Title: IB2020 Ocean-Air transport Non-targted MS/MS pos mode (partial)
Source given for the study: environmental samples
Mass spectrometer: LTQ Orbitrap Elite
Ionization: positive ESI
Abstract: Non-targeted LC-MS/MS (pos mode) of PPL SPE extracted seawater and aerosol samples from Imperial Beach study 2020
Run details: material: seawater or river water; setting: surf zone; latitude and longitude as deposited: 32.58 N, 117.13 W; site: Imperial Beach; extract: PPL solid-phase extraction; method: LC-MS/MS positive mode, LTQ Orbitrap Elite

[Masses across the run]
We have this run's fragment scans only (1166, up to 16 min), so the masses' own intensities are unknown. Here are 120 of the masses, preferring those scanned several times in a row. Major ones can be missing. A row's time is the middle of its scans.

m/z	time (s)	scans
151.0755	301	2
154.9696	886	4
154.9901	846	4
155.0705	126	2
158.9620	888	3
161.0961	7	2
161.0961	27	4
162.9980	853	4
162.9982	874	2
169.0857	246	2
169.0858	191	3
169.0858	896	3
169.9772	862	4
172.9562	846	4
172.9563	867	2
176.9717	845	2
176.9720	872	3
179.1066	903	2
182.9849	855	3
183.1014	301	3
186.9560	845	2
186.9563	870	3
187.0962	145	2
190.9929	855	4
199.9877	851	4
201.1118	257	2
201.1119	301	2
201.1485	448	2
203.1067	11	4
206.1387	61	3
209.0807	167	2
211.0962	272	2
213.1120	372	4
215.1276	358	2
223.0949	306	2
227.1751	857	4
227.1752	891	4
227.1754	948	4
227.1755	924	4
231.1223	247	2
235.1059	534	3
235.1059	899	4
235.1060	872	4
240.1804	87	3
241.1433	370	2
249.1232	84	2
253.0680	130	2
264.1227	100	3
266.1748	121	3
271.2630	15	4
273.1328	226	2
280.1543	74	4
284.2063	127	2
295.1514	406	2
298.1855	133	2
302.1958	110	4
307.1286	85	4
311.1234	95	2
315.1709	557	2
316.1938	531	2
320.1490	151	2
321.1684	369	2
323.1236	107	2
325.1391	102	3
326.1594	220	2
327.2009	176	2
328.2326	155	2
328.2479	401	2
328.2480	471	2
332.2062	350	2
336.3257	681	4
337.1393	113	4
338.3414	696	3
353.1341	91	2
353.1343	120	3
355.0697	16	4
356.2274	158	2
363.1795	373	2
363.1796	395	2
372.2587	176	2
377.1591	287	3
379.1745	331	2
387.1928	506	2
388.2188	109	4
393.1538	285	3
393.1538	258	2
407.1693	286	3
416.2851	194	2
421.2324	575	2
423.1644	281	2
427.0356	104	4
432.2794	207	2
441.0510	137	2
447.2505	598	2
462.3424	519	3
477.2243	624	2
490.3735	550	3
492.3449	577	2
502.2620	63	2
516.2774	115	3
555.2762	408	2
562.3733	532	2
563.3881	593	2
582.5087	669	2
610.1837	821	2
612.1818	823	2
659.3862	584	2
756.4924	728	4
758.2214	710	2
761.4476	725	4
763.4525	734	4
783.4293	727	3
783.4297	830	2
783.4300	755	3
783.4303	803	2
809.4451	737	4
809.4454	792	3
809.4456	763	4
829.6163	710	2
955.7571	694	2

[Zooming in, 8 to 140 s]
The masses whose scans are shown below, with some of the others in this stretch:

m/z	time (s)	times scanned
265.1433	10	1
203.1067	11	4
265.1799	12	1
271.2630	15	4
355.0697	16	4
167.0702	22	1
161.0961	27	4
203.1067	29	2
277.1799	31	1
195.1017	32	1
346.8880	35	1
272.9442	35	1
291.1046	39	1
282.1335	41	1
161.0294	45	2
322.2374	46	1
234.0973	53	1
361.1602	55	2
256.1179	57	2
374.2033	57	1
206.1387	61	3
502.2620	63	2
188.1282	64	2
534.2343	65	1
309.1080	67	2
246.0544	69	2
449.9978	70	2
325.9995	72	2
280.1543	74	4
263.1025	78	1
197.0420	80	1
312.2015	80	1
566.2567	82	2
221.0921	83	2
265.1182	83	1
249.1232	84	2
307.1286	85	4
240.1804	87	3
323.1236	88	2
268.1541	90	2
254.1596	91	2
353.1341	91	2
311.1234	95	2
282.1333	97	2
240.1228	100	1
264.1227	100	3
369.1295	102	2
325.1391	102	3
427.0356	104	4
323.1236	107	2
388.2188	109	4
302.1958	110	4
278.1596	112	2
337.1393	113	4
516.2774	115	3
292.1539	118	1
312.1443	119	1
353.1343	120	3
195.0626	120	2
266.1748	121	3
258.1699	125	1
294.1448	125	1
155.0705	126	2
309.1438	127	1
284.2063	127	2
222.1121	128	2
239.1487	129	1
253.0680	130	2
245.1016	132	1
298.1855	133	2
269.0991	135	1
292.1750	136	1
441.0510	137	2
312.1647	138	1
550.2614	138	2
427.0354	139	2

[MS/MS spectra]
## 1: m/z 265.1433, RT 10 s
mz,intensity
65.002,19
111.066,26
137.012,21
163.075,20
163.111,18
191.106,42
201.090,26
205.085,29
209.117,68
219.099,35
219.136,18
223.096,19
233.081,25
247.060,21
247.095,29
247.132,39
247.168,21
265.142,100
The ion is C15H21O4+. Confidence 0.99.
Peaks:
- 65.002 C4HO+
- 163.075 C10H11O2+
- 163.111 C11H15O+
- 191.106 C12H15O2+
- 201.090 C13H13O2+
- 205.085 C12H13O3+
- 209.117 C12H17O3+
- 219.136 C14H19O2+
- 223.096 C12H15O4+
- 247.132 C15H19O3+
- 265.142 C15H21O4+ precursor

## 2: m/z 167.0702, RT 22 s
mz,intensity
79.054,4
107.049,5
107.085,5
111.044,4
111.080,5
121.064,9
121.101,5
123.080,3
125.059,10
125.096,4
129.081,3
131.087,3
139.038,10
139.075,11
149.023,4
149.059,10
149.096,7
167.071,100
Ion C9H11O3+, likely [M+H]+ of C9H10O3; structure open. Confidence 0.78.
Peaks:
- 79.054 C6H7+
- 107.049 C7H7O+
- 111.044 C6H7O2+
- 111.080 C7H11O+
- 121.064 C8H9O+
- 123.080 C8H11O+
- 125.059 C7H9O2+
- 139.038 C7H7O3+
- 139.075 C8H11O2+
- 149.059 C9H9O2+
- 167.071 C9H11O3+ precursor

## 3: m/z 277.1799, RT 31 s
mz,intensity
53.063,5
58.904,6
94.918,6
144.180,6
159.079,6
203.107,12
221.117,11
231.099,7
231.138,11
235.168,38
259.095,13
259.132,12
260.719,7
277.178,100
Tentative composition C17H25O3+.

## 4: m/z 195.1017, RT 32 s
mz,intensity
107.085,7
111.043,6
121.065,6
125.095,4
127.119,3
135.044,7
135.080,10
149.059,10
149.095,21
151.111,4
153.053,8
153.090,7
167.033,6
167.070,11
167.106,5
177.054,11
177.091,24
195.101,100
Ion C11H15O3+, likely [M+H]+ of C11H14O3; structure open. Confidence 0.95.
Peaks:
- 107.085 C8H11+
- 111.043 C6H7O2+
- 121.065 C8H9O+
- 125.095 C8H13O+
- 135.044 C8H7O2+
- 135.080 C9H11O+
- 149.059 C9H9O2+
- 149.095 C10H13O+
- 151.111 C10H15O+
- 153.053 C8H9O3+
- 153.090 C9H13O2+
- 167.070 C9H11O3+
- 167.106 C10H15O2+
- 177.091 C11H13O2+
- 195.101 C11H15O3+ precursor

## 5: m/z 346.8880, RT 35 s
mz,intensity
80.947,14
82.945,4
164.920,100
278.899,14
Likely inorganic or metal-containing ion. Confidence 0.80.

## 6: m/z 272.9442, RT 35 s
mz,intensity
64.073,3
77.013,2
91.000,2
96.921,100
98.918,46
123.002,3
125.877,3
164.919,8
Likely inorganic or metal-containing ion. Confidence 0.80.

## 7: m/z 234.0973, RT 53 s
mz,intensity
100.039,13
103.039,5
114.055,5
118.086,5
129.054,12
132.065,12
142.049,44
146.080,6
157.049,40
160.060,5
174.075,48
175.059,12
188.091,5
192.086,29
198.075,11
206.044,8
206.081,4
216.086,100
Ion C9H16NO6+, likely [M+H]+ of C9H15NO6; structure open. Confidence 0.83.
Peaks:
- 100.039 C4H6NO2+
- 103.039 C4H7O3+
- 114.055 C5H8NO2+
- 118.086 C5H12NO2+
- 129.054 C6H9O3+
- 132.065 C5H10NO3+
- 142.049 C6H8NO3+
- 146.080 C6H12NO3+
- 157.049 C7H9O4+
- 160.060 C6H10NO4+
- 174.075 C7H12NO4+
- 175.059 C7H11O5+
- 188.091 C8H14NO4+
- 192.086 C7H14NO5+
- 198.075 C9H12NO4+
- 216.086 C9H14NO5+

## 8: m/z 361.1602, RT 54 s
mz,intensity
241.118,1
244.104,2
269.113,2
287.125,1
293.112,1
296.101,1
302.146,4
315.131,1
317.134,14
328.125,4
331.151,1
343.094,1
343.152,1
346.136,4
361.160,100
Ion C15H25N2O8+, likely [M+H]+ of C15H24N2O8; structure open. Confidence 0.93. Class: Carboxylic acids and derivatives.
Peaks:
- 241.118 C11H17N2O4+
- 244.104 C10H16N2O5+•
- 269.113 C12H17N2O5+
- 293.112 C14H17N2O5+
- 302.146 C13H22N2O6+•
- 328.125 C14H20N2O7+•
- 346.136 C14H22N2O8+•
- 361.160 C15H25N2O8+ precursor
Chance of each structure for C15H24N2O8 [M+H]+:
- COC1=C(NC(C(=O)O)C(C)O)CC(O)(CO)CC1=NC=C(O)CO (in silico), p=0.14
- COC1=C(NCC(C)=O)CC(O)(CO)C(O)C1=NC(C(=O)O)C(C)O, p=0.12
- not listed, p=0.74

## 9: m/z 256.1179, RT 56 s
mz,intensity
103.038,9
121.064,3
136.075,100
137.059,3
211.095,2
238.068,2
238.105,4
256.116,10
Ion C12H18NO5+, likely [M+H]+ of C12H17NO5; structure open. Confidence 0.96. Class: Carboxylic acids and derivatives.
Peaks:
- 103.038 C4H7O3+
- 136.075 C8H10NO+
- 256.116 C12H18NO5+ precursor
Chance of each structure for C12H17NO5 [M+H]+:
- NC(Cc1ccc(O)cc1)C(=O)OCC(O)CO, p=0.26
- 1,2-dihydroxypropyl 2-amino-3-(3-hydroxyphenyl)propanoate, CC(O)C(O)OC(=O)C(N)Cc1cccc(O)c1, p=0.04
- NC(Cc1ccc(O)cc1)C(=O)OC(CO)CO (in silico), p=0.04
- not listed, p=0.66

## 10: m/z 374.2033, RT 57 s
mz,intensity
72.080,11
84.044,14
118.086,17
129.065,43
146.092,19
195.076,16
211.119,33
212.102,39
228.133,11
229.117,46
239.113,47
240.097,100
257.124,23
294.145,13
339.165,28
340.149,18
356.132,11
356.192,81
Ion C15H28N5O6+, likely [M+H]+ of C15H27N5O6; structure open. Confidence 1.00. Class: Polypeptides.
Peaks:
- 72.080 C4H10N+
- 84.044 C4H6NO+
- 118.086 C5H12NO2+
- 129.065 C5H9N2O2+
- 146.092 C5H12N3O2+
- 195.076 C9H11N2O3+
- 211.119 C9H15N4O2+
- 212.102 C9H14N3O3+
- 228.133 C10H18N3O3+
- 229.117 C10H17N2O4+
- 239.113 C10H15N4O3+
- 240.097 C10H14N3O4+
- 257.124 C10H17N4O4+
- 339.165 C15H23N4O5+
- 356.192 C15H26N5O5+
Chance of each structure for C15H27N5O6 [M+H]+:
- Gln-Gln-Val, CC(C)C(NC(=O)C(CCC(N)=O)NC(=O)C(N)CCC(N)=O)C(=O)O, p=0.45
- not listed, p=0.55

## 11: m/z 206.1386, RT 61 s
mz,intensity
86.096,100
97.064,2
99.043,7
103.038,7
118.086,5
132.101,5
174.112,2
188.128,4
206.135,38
The ion is C9H20NO4+. Confidence 1.00. Class: Carboxylic acids and derivatives.
Peaks:
- 86.096 C5H12N+
- 99.043 C5H7O2+
- 103.038 C4H7O3+
- 118.086 C5H12NO2+
- 132.101 C6H14NO2+
- 188.128 C9H18NO3+

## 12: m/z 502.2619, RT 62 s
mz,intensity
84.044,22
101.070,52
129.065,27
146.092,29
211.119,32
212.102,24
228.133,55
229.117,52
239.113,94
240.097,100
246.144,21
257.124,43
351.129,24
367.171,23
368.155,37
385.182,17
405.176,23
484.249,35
Ion C20H36N7O8+, likely [M+H]+ of C20H35N7O8; structure open. Confidence 0.93. Class: Polypeptides.
Peaks:
- 84.044 C4H6NO+
- 101.070 C4H9N2O+
- 129.065 C5H9N2O2+
- 146.092 C5H12N3O2+
- 211.119 C9H15N4O2+
- 212.102 C9H14N3O3+
- 228.133 C10H18N3O3+
- 229.117 C10H17N2O4+
- 239.113 C10H15N4O3+
- 246.144 C10H20N3O4+
- 257.124 C10H17N4O4+
- 367.171 C15H23N6O5+
- 368.155 C15H22N5O6+
- 385.182 C15H25N6O6+
- 405.176 C19H25N4O6+
- 484.249 C20H34N7O7+
Chance of each structure for C20H35N7O8 [M+H]+:
- CC(C)C(NC(=O)C(CCC(N)=O)NC(=O)C(CCC(N)=O)NC(=O)C(N)CCC(N)=O)C(=O)O (in silico), p=0.17
- not listed, p=0.83

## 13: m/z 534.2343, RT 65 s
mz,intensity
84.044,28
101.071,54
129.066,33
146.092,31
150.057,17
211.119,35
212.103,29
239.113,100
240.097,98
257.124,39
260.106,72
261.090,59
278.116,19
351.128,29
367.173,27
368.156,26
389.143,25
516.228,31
Ion C20H36N7O8S+, likely [M+H]+ of C20H35N7O8S; structure open. Confidence 0.99. Class: Polypeptides.
Peaks:
- 84.044 C4H6NO+
- 101.071 C4H9N2O+
- 129.066 C5H9N2O2+
- 146.092 C5H12N3O2+
- 150.057 C5H12NO2S+
- 239.113 C10H15N4O3+
- 257.124 C10H17N4O4+
Chance of each structure for C20H35N7O8S [M+H]+:
- CSCCC(NC(=O)C(CCC(N)=O)NC(=O)C(CCC(N)=O)NC(=O)C(N)CCC(N)=O)C(=O)O (in silico), p=0.19
- not listed, p=0.81

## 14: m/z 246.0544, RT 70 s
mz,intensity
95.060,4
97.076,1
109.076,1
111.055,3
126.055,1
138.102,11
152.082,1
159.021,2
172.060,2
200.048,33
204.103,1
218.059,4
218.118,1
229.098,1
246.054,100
Level 4: C8H11N3O4S | [M+H]+.
Peaks:
- 95.060 C5H7N2+
- 111.055 C5H7N2O+
- 138.102 C7H12N3+
- 152.082 C7H10N3O+
- 159.021 C5H7N2O2S+
- 172.060 C7H10NO4+
- 200.048 C7H10N3O2S+
- 218.059 C7H12N3O3S+
- 246.054 C8H12N3O4S+ precursor

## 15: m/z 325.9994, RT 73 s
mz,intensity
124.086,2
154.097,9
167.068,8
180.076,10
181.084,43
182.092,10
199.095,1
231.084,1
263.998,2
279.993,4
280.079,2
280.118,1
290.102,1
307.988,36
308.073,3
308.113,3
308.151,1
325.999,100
Losses from the precursor: H2O to 307.988. Formula: undetermined. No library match.

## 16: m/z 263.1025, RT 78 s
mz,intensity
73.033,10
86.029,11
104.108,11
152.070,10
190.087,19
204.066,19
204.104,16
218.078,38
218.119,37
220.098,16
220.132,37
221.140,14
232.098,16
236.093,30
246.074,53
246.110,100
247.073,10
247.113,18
Tentative composition C13H15N2O4+. The call may need more than this one scan. Some main peaks are unassigned, so the spectrum may be mixed.

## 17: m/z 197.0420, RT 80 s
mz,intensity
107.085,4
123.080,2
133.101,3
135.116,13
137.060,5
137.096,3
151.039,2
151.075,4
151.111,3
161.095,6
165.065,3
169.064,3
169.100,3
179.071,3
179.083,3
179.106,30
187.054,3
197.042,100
Formula: undetermined. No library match.

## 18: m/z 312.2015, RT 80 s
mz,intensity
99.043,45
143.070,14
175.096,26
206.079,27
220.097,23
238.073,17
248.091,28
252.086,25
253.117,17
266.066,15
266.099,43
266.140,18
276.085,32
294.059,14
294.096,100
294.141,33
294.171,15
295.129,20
Tentative composition C13H30NO7+. The call may need more than this one scan.

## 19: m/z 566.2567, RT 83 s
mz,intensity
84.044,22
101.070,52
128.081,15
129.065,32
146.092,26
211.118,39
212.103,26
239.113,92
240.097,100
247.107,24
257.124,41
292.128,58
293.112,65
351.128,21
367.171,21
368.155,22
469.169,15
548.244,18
Ion C24H36N7O9+, likely [M+H]+ of C24H35N7O9; structure open. Confidence 1.00. Class: Polypeptides.
Peaks:
- 84.044 C4H6NO+
- 101.070 C4H9N2O+
- 128.081 C5H10N3O+
- 129.065 C5H9N2O2+
- 146.092 C5H12N3O2+
- 211.118 C9H15N4O2+
- 212.103 C9H14N3O3+
- 239.113 C10H15N4O3+
- 240.097 C10H14N3O4+
- 247.107 C13H15N2O3+
- 257.124 C10H17N4O4+
- 292.128 C14H18N3O4+
- 293.112 C14H17N2O5+
- 351.128 C15H19N4O6+
- 367.171 C15H23N6O5+
- 368.155 C15H22N5O6+
- 469.169 C23H25N4O7+
- 548.244 C24H34N7O8+
Chance of each structure for C24H35N7O9 [M+H]+:
- NC(=O)CCC(N)C(=O)NC(CCC(N)=O)C(=O)NC(CCC(N)=O)C(=O)NC(Cc1ccc(O)cc1)C(=O)O (in silico), p=0.21
- not listed, p=0.79

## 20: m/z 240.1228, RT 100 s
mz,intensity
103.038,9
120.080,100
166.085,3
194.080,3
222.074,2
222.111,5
The ion is C12H18NO4+. Confidence 0.99.
Peaks:
- 103.038 C4H7O3+
- 120.080 C8H10N+
- 222.111 C12H16NO3+

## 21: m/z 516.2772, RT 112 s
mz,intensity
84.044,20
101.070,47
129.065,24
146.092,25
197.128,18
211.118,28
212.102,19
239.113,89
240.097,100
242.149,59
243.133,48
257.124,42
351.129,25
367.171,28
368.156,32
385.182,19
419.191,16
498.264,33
Ion C21H38N7O8+, likely [M+H]+ of C21H37N7O8; structure open. Confidence 0.99. Class: Polypeptides.
Peaks:
- 84.044 C4H6NO+
- 101.070 C4H9N2O+
- 129.065 C5H9N2O2+
- 146.092 C5H12N3O2+
- 197.128 C10H17N2O2+
- 211.118 C9H15N4O2+
- 212.102 C9H14N3O3+
- 239.113 C10H15N4O3+
- 242.149 C11H20N3O3+
- 243.133 C11H19N2O4+
- 257.124 C10H17N4O4+
- 351.129 C17H21NO7+•
- 367.171 C15H23N6O5+
- 385.182 C15H25N6O6+
- 419.191 C20H27N4O6+
- 498.264 C21H36N7O7+
Chance of each structure for C21H37N7O8 [M+H]+:
- CC(C)CC(NC(=O)C(CCC(N)=O)NC(=O)C(CCC(N)=O)NC(=O)C(N)CCC(N)=O)C(=O)O (in silico), p=0.07
- CCC(C)C(NC(=O)C(CCC(N)=O)NC(=O)C(CCC(N)=O)NC(=O)C(N)CCC(N)=O)C(=O)O (in silico), p=0.05
- not listed, p=0.88

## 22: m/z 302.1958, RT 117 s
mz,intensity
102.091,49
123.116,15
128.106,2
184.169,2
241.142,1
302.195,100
Ion C15H28NO5+, likely [M+H]+ of C15H27NO5; structure open. Confidence 0.98.
Peaks:
- 102.091 C5H12NO+
- 123.116 C9H15+
- 128.106 C7H14NO+
- 302.195 C15H28NO5+ precursor
Chance of each structure for C15H27NO5 [M+H]+:
- CC1(C)CC(OC(=O)CCC(=O)O)CC(C)(C)N1CCO, p=0.62
- CC1(C)CC(O)CC(C)(C)N1CCOC(=O)CCC(=O)O, p=0.05
- CCON1C(C)(C)CC(OC(=O)CCC(=O)O)CC1(C)C, p=0.04
- CC(O)N1C(C)(C)CC(OC(=O)CCC(=O)O)CC1(C)C, p=0.03
- not listed, p=0.26

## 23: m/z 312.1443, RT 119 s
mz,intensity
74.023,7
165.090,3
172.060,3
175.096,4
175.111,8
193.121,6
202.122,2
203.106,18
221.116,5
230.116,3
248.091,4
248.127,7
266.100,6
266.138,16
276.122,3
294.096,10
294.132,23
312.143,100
Ion C15H22NO6+, likely [M+H]+ of C15H21NO6; structure open. Confidence 0.96.
Peaks:
- 74.023 C2H4NO2+
- 165.090 C10H13O2+
- 172.060 C7H10NO4+
- 175.096 C8H15O4+
- 175.111 C12H15O+
- 193.121 C12H17O2+
- 202.122 C13H16NO+
- 203.106 C13H15O2+
- 221.116 C13H17O3+
- 230.116 C14H16NO2+
- 248.091 C13H14NO4+
- 248.127 C14H18NO3+
- 266.100 C13H16NO5+
- 266.138 C14H20NO4+
- 276.122 C15H18NO4+
- 294.132 C15H20NO5+
- 312.143 C15H22NO6+ precursor
Chance of each structure for C15H21NO6 [M+H]+:
- Domoic acid, CC(=CC=CC(C)C(=O)O)C1CNC(C(=O)O)C1CC(=O)O, p=0.28
- not listed, p=0.72

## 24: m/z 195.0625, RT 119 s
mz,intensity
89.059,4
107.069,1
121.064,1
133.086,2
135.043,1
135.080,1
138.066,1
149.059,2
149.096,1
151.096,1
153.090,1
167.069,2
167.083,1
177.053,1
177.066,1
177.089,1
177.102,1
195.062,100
Tentative composition C8H12NaO4+. The call may need more than this one scan.

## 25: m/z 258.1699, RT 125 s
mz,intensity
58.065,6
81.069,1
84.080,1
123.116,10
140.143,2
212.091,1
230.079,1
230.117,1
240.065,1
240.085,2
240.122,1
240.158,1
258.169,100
Ion C13H24NO4+, likely [M+H]+ of C13H23NO4; structure open. Confidence 0.94.
Peaks:
- 58.065 C3H8N+
- 81.069 C6H9+
- 84.080 C5H10N+
- 123.116 C9H15+
- 140.143 C9H18N+
- 240.158 C13H22NO3+
- 258.169 C13H24NO4+ precursor
Chance of each structure for C13H23NO4 [M+H]+:
- 4-oxo-4-(2,2,6,6-tetramethylpiperidin-4-yl)oxybutanoic acid, CC1(C)CC(OC(=O)CCC(=O)O)CC(C)(C)N1, p=0.39
- COC(=O)CC(=O)OC1CC(C)(C)NC(C)(C)C1, p=0.07
- not listed, p=0.54

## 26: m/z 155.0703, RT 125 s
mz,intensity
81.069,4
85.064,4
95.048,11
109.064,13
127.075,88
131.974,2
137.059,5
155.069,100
The ion is C8H11O3+. Confidence 1.00.
Peaks:
- 81.069 C6H9+
- 85.064 C5H9O+
- 95.048 C6H7O+
- 109.064 C7H9O+
- 127.075 C7H11O2+
- 137.059 C8H9O2+
- 155.069 C8H11O3+ precursor

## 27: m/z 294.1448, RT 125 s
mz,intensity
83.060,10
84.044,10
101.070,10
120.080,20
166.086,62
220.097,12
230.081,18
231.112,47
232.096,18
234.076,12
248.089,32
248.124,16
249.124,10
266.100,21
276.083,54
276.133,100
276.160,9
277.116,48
Tentative composition C14H20N3O4+. The call may need more than this one scan. Confidence 0.71.
Peaks:
- 83.060 C4H7N2+
- 84.044 C4H6NO+
- 101.070 C4H9N2O+
- 120.080 C8H10N+
- 166.086 C9H12NO2+
- 220.097 C12H14NO3+
- 231.112 C13H15N2O2+
- 232.096 C13H14NO3+
- 276.133 C14H18N3O3+
- 277.116 C14H17N2O4+
Chance of each structure for C14H19N3O4 [M+H]+:
- Phe-Gln, NC(=O)CCC(NC(=O)C(N)Cc1ccccc1)C(=O)O, p=0.48
- not listed, p=0.52

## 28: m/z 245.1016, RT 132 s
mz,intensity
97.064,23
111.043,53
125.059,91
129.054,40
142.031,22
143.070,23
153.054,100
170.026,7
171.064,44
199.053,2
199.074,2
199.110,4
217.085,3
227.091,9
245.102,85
The ion is C11H17O6+. Confidence 0.94.
Peaks:
- 97.064 C6H9O+
- 111.043 C6H7O2+
- 125.059 C7H9O2+
- 129.054 C6H9O3+
- 143.070 C7H11O3+
- 153.054 C8H9O3+
- 171.064 C8H11O4+
- 227.091 C11H15O5+
- 245.102 C11H17O6+ precursor

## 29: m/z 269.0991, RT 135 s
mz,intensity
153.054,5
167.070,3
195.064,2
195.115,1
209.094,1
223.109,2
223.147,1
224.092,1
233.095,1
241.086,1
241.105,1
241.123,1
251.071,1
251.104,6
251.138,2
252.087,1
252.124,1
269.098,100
Formula: undetermined. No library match.

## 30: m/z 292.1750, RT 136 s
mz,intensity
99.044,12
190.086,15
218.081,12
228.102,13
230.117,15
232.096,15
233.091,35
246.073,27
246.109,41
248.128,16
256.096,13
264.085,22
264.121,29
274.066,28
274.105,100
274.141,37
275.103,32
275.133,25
Tentative composition C13H26NO6+. Another ion of the same compound would help confirm this.

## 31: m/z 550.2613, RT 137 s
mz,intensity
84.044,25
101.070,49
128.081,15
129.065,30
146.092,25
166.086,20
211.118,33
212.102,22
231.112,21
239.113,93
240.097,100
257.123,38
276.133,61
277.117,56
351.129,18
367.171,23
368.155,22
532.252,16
Ion C24H36N7O8+, likely [M+H]+ of C24H35N7O8; structure open. Confidence 1.00. Class: Polypeptides.
Peaks:
- 84.044 C4H6NO+
- 101.070 C4H9N2O+
- 128.081 C5H10N3O+
- 129.065 C5H9N2O2+
- 146.092 C5H12N3O2+
- 166.086 C9H12NO2+
- 211.118 C9H15N4O2+
- 212.102 C9H14N3O3+
- 231.112 C13H15N2O2+
- 239.113 C10H15N4O3+
- 240.097 C10H14N3O4+
- 257.123 C10H17N4O4+
- 276.133 C14H18N3O3+
- 277.117 C14H17N2O4+
- 351.129 C15H19N4O6+
- 367.171 C15H23N6O5+
- 368.155 C15H22N5O6+
Chance of each structure for C24H35N7O8 [M+H]+:
- NC(=O)CCC(N)C(=O)NC(CCC(N)=O)C(=O)NC(CCC(N)=O)C(=O)NC(Cc1ccccc1)C(=O)O (in silico), p=0.17
- CC(NC(=O)CN)C(=O)NC(CCC(N)=O)C(=O)NC(CCC(N)=O)C(=O)NC(Cc1ccccc1)C(=O)O (in silico), p=0.03
- not listed, p=0.80

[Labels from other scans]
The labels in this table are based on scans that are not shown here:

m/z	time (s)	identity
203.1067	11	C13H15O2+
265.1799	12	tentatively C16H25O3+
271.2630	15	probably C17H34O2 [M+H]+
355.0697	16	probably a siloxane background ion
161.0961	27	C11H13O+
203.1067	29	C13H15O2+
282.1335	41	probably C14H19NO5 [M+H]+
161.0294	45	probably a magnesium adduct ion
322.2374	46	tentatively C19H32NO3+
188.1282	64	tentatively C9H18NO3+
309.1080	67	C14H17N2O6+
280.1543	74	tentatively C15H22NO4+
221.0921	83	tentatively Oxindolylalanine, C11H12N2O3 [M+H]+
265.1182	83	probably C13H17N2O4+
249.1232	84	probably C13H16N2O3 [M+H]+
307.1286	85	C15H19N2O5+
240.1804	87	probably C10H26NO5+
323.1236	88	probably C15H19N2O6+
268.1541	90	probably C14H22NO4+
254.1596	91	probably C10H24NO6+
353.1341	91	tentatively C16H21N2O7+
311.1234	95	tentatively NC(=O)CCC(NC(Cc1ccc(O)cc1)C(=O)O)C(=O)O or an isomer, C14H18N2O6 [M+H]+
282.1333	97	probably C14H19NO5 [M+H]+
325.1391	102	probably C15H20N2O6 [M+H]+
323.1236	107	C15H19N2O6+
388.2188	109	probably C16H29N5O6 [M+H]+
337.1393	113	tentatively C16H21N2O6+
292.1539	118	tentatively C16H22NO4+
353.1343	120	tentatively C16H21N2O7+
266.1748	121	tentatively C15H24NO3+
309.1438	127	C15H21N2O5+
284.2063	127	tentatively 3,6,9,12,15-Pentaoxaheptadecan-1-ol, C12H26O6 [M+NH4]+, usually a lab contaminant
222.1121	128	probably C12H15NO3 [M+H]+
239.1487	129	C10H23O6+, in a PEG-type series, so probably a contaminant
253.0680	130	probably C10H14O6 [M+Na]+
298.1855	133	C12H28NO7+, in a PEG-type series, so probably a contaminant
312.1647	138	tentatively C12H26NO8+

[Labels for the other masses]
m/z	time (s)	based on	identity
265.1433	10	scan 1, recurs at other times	C15H21O4+ (perhaps background, or a peak's tail)
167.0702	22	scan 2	probably C9H10O3 [M+H]+
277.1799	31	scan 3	tentatively C17H25O3+
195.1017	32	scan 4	probably C11H14O3 [M+H]+
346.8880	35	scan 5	probably an inorganic or metal-containing ion
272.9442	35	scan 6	probably an inorganic or metal-containing ion
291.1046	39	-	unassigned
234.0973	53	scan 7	probably C9H15NO6 [M+H]+
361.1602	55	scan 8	probably C15H24N2O8 [M+H]+
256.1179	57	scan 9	probably C12H17NO5 [M+H]+
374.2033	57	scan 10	probably C15H27N5O6 [M+H]+
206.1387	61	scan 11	C9H20NO4+
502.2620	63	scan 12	probably C20H35N7O8 [M+H]+
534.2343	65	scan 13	probably C20H35N7O8S [M+H]+
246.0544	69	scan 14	probably C8H11N3O4S [M+H]+
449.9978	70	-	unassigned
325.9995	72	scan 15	unassigned
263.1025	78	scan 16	tentatively C13H15N2O4+ (the spectrum may be mixed)
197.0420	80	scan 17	unassigned
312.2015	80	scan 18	tentatively C13H30NO7+
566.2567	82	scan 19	probably C24H35N7O9 [M+H]+
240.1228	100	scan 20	C12H18NO4+
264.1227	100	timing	probably [M+H-H2O]+ of the molecule that gives 282.1333 (C14H19NO5)
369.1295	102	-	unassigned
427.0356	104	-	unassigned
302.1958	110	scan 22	probably C15H27NO5 [M+H]+
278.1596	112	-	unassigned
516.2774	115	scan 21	probably C21H37N7O8 [M+H]+
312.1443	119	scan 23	probably C15H21NO6 [M+H]+
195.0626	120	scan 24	tentatively C8H12NaO4+
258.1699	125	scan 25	probably C13H23NO4 [M+H]+
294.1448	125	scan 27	tentatively C14H20N3O4+
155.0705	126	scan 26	C8H11O3+
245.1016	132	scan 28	C11H17O6+
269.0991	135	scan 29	unassigned
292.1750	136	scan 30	tentatively C13H26NO6+
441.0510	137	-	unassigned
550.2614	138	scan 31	probably C24H35N7O8 [M+H]+
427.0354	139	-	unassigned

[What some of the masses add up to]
- At 97 s, 2 masses probably come from one molecule, C14H19NO5: 282.1333 [M+H]+ and 264.1227 [M+H-H2O]+.